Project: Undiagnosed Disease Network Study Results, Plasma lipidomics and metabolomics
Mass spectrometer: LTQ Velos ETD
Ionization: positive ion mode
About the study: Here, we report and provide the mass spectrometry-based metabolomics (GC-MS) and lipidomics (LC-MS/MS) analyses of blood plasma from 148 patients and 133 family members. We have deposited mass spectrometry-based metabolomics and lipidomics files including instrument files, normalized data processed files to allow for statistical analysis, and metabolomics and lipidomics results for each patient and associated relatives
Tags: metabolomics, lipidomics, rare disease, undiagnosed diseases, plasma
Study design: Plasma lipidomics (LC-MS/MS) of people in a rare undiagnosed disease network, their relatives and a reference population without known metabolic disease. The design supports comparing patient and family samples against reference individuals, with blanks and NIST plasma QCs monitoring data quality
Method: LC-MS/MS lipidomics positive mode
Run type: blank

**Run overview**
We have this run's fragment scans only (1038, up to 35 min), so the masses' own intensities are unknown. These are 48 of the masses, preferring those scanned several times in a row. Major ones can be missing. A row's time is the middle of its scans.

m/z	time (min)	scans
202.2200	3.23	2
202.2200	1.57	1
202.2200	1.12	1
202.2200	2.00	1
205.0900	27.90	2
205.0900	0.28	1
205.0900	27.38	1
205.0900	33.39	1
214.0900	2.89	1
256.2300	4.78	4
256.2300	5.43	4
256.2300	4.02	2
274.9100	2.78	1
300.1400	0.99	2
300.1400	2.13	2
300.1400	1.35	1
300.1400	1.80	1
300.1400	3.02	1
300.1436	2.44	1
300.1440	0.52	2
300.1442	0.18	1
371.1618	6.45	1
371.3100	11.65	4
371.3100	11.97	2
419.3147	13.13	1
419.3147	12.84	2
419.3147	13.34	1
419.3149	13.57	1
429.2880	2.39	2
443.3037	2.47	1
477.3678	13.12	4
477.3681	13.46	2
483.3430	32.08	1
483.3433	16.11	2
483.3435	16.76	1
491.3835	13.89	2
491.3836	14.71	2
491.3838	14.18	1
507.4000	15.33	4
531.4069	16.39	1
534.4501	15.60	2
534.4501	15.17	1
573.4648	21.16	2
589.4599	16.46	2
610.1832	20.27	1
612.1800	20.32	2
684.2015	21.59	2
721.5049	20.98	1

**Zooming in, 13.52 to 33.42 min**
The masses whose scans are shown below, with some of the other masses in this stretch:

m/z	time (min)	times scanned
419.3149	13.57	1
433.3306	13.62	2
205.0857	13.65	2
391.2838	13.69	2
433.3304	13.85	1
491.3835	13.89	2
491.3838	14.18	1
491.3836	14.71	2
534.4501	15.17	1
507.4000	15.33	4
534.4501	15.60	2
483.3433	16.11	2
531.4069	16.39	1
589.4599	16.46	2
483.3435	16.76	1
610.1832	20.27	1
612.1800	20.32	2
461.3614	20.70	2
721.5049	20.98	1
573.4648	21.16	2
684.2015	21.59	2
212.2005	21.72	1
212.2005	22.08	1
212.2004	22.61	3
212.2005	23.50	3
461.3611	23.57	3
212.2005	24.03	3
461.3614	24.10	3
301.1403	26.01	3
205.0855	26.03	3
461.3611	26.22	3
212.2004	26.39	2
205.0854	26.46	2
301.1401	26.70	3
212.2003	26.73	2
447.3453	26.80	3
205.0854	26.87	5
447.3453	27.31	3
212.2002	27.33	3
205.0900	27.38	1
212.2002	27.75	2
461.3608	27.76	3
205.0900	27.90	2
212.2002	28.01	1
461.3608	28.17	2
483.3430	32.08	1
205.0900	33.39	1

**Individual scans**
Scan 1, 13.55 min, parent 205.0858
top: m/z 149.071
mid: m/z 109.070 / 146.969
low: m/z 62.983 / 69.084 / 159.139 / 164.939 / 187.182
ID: Ion formula C12H13O3+; adduct and structure open. A better scan would help confirm this. Much of the strong signal is not assigned to this ion.

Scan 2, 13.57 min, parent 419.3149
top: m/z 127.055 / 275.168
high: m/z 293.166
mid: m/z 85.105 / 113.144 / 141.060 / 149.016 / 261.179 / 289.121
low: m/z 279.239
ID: Ion formula probably C26H43O4+. Much of the strong signal is not assigned to this ion.

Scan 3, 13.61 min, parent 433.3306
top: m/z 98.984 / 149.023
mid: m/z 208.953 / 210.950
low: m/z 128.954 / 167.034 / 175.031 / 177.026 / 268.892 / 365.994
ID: Ion formula probably C27H45O4+. Much of the strong signal is not assigned to this ion.

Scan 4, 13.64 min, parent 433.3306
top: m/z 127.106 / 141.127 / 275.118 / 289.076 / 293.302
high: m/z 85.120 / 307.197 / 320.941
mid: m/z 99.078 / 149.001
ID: Ion formula probably C27H45O4+. Much of the strong signal is not assigned to this ion.

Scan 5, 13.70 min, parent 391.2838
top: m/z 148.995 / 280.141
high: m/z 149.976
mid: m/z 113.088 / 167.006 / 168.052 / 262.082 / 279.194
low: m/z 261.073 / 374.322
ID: Ion formula probably C24H39O4+. A better scan would help confirm this. Much of the strong signal is not assigned to this ion.

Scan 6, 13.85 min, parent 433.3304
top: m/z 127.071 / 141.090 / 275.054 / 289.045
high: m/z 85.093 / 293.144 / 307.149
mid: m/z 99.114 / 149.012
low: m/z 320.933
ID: Ion formula probably C27H45O4+. A better scan would help confirm this. Much of the strong signal is not assigned to this ion.

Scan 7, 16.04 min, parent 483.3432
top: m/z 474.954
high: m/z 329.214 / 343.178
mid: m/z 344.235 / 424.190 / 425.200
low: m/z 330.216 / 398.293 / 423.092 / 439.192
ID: Ion formula C29H48NaO4+; adduct and structure open. This ion alone may not settle the call.

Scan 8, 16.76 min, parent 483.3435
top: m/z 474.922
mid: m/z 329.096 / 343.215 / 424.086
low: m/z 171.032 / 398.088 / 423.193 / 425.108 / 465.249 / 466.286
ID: Ion formula probably C29H48NaO4+. This ion alone may not settle the call.

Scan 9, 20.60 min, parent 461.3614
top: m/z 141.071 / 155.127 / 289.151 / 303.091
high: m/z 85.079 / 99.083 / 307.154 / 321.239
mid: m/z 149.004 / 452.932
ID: Ion formula probably C29H49O4+. This ion alone may not settle the call. Much of the strong signal is not assigned to this ion.

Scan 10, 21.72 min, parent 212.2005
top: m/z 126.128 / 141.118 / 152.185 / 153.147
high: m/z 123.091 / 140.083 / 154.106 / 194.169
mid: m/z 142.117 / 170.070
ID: Ion formula probably C13H26NO+. A better scan would help confirm this. Much of the strong signal is not assigned to this ion.

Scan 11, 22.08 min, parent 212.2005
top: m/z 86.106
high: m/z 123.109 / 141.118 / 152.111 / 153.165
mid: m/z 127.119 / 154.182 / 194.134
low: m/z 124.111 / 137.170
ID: Ion formula probably C13H26NO+. A better scan would help confirm this. Much of the strong signal is not assigned to this ion.

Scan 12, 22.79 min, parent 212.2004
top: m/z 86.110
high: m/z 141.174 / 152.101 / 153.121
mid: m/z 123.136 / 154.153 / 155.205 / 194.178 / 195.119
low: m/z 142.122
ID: Ion formula probably C13H26NO+. Much of the strong signal is not assigned to this ion.

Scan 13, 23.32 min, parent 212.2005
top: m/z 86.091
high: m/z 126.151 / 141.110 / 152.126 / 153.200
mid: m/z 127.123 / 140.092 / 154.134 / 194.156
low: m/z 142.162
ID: Ion formula probably C13H26NO+. Much of the strong signal is not assigned to this ion.

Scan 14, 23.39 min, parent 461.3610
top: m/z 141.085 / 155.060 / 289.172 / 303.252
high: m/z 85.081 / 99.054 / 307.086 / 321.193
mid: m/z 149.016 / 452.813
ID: Ion formula probably C27H50NaO4+. This ion alone may not settle the call. Much of the strong signal is not assigned to this ion.

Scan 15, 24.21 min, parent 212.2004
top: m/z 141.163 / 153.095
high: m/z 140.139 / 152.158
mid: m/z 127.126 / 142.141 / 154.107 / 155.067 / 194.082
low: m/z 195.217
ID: Ion formula probably C13H26NO+. Much of the strong signal is not assigned to this ion.

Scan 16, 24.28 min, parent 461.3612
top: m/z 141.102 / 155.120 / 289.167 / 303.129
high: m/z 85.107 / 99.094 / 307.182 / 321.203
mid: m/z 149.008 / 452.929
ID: Ion formula probably C29H49O4+. A better scan would help confirm this. Much of the strong signal is not assigned to this ion.

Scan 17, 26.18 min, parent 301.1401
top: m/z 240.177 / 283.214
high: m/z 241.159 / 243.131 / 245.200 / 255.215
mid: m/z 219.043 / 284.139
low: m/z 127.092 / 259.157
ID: Ion formula probably C16H22NaO4+. A better scan would help confirm this. Much of the strong signal is not assigned to this ion.

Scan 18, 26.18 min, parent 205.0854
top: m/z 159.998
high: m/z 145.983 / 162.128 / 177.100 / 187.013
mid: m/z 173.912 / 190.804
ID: Ion formula probably C12H13O3+. A better scan would help confirm this.

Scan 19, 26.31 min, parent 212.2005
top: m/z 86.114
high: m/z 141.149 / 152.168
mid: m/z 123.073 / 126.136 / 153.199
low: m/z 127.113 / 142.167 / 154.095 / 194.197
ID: Ion formula probably C13H26NO+. A better scan would help confirm this. Much of the strong signal is not assigned to this ion.

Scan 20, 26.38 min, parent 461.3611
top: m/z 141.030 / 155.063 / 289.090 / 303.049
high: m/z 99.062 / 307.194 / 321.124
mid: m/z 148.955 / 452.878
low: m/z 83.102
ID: Ion formula probably C29H49O4+. This ion alone may not settle the call. Much of the strong signal is not assigned to this ion.

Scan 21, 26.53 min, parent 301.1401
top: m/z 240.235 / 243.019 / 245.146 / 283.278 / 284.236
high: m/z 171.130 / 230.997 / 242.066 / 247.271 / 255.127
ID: Ion formula probably C16H22NaO4+. A better scan would help confirm this. Much of the strong signal is not assigned to this ion.

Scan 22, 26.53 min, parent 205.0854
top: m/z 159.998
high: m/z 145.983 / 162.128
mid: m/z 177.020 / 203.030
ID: Ion formula probably C12H13O3+. A better scan would help confirm this.

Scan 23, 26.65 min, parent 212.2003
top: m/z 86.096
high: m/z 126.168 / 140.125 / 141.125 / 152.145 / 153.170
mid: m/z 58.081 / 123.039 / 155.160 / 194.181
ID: Ion formula probably C13H26NO+. Much of the strong signal is not assigned to this ion.

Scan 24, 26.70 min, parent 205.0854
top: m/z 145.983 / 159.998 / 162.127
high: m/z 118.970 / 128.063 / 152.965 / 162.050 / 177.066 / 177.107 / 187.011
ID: Ion formula probably C12H13O3+. A better scan would help confirm this.

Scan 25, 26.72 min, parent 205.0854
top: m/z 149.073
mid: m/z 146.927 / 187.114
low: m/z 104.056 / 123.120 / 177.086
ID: Ion formula probably C12H13O3+. A better scan would help confirm this. Much of the strong signal is not assigned to this ion.

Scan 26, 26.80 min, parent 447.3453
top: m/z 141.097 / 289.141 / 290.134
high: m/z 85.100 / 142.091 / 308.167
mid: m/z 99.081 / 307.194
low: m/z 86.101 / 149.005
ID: Ion formula probably C28H47O4+. A better scan would help confirm this. Much of the strong signal is not assigned to this ion.

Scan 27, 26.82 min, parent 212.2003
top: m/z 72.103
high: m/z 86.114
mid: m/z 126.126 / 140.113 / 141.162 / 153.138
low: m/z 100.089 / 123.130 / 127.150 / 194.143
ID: Ion formula probably C13H26NO+. Much of the strong signal is not assigned to this ion.

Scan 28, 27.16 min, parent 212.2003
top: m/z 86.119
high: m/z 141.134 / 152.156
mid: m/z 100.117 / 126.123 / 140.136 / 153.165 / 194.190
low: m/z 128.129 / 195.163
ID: Ion formula probably C13H26NO+. Much of the strong signal is not assigned to this ion.

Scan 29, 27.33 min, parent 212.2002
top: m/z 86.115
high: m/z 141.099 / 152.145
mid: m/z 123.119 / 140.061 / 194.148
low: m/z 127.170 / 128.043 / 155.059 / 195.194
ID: Ion formula probably C13H26NO+. A better scan would help confirm this. Much of the strong signal is not assigned to this ion.

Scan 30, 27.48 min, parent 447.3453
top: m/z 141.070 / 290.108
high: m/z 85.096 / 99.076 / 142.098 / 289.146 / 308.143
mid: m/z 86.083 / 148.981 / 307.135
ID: Ion formula probably C28H47O4+. Much of the strong signal is not assigned to this ion.

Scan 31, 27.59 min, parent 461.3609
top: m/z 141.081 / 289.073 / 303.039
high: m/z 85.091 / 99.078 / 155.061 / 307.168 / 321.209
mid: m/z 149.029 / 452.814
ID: Ion formula probably C29H49O4+. This ion alone may not settle the call. Much of the strong signal is not assigned to this ion.

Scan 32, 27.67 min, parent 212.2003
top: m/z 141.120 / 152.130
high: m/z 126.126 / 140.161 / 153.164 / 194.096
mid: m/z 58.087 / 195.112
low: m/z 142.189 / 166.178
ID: Ion formula probably C13H26NO+. A better scan would help confirm this. Much of the strong signal is not assigned to this ion.

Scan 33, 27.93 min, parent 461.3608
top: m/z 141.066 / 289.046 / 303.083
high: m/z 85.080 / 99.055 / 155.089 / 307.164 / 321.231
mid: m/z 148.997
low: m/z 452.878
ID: Ion formula probably C29H49O4+. This ion alone may not settle the call. Much of the strong signal is not assigned to this ion.

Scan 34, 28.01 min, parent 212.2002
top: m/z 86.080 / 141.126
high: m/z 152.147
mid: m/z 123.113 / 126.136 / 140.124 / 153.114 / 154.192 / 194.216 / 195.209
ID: Ion formula probably C13H26NO+. A better scan would help confirm this. Much of the strong signal is not assigned to this ion.

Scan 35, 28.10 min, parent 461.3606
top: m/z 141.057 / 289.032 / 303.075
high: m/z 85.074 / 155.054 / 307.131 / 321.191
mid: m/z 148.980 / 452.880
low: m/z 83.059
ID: Ion formula probably C29H49O4+. This ion alone may not settle the call. Much of the strong signal is not assigned to this ion.

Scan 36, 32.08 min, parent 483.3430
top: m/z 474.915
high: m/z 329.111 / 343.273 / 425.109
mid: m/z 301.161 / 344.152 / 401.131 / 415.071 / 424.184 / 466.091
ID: Ion formula probably C29H48NaO4+. This ion alone may not settle the call.

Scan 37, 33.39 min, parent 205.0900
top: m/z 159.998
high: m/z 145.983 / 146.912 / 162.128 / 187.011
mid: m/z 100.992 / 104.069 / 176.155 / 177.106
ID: Unassigned.

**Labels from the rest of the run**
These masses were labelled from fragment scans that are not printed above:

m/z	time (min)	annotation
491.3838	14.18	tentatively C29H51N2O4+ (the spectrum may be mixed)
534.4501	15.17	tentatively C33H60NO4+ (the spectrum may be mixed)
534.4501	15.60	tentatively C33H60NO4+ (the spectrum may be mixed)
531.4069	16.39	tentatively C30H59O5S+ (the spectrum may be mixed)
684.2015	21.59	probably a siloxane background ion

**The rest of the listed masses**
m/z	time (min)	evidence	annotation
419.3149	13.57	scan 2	tentatively C26H43O4+ (the spectrum may be mixed)
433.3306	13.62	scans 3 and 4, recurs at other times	tentatively C27H45O4+ (the spectrum may be mixed) (perhaps background, or a peak's tail)
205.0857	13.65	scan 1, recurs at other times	probably C12H13O3+ (the spectrum may be mixed) (perhaps background, or a peak's tail)
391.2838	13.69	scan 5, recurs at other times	tentatively C24H39O4+ (the spectrum may be mixed) (perhaps background, or a peak's tail)
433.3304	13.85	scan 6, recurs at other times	tentatively C27H45O4+ (the spectrum may be mixed) (perhaps background, or a peak's tail)
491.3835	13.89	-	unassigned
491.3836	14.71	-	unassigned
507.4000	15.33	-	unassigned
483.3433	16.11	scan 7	probably C29H48NaO4+
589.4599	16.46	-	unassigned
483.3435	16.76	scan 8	tentatively C29H48NaO4+
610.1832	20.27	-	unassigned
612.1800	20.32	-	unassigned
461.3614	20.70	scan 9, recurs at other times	tentatively C29H49O4+ (the spectrum may be mixed) (perhaps background, or a peak's tail)
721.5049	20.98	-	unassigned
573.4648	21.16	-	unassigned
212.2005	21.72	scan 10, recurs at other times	tentatively C13H26NO+ (the spectrum may be mixed) (perhaps background, or a peak's tail)
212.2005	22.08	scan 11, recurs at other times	tentatively C13H26NO+ (the spectrum may be mixed) (perhaps background, or a peak's tail)
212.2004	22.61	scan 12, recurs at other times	tentatively C13H26NO+ (the spectrum may be mixed) (perhaps background, or a peak's tail)
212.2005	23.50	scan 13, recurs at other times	tentatively C13H26NO+ (the spectrum may be mixed) (perhaps background, or a peak's tail)
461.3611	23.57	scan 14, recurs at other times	tentatively C27H50NaO4+ (the spectrum may be mixed) (perhaps background, or a peak's tail)
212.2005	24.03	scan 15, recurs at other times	tentatively C13H26NO+ (the spectrum may be mixed) (perhaps background, or a peak's tail)
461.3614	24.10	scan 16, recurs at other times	tentatively C29H49O4+ (the spectrum may be mixed) (perhaps background, or a peak's tail)
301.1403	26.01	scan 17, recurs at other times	tentatively C16H22NaO4+ (the spectrum may be mixed) (perhaps background, or a peak's tail)
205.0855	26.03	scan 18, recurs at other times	tentatively C12H13O3+ (perhaps background, or a peak's tail)
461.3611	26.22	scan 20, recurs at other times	tentatively C29H49O4+ (the spectrum may be mixed) (perhaps background, or a peak's tail)
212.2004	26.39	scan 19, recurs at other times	tentatively C13H26NO+ (the spectrum may be mixed) (perhaps background, or a peak's tail)
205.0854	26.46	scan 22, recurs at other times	tentatively C12H13O3+ (perhaps background, or a peak's tail)
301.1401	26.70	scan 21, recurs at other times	tentatively C16H22NaO4+ (the spectrum may be mixed) (perhaps background, or a peak's tail)
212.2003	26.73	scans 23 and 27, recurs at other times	tentatively C13H26NO+ (the spectrum may be mixed) (perhaps background, or a peak's tail)
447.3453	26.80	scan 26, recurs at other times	tentatively C28H47O4+ (the spectrum may be mixed) (perhaps background, or a peak's tail)
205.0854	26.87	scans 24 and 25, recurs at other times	tentatively C12H13O3+ (perhaps background, or a peak's tail)
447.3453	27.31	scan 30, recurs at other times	tentatively C28H47O4+ (the spectrum may be mixed) (perhaps background, or a peak's tail)
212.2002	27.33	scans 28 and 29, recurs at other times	tentatively C13H26NO+ (the spectrum may be mixed) (perhaps background, or a peak's tail)
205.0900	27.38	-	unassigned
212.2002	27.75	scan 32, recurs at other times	tentatively C13H26NO+ (the spectrum may be mixed) (perhaps background, or a peak's tail)
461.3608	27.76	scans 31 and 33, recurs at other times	tentatively C29H49O4+ (the spectrum may be mixed) (perhaps background, or a peak's tail)
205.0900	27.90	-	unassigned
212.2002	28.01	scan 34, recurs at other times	tentatively C13H26NO+ (the spectrum may be mixed) (perhaps background, or a peak's tail)
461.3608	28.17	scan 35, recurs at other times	tentatively C29H49O4+ (the spectrum may be mixed) (perhaps background, or a peak's tail)
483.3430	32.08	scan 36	tentatively C29H48NaO4+
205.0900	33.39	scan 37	unassigned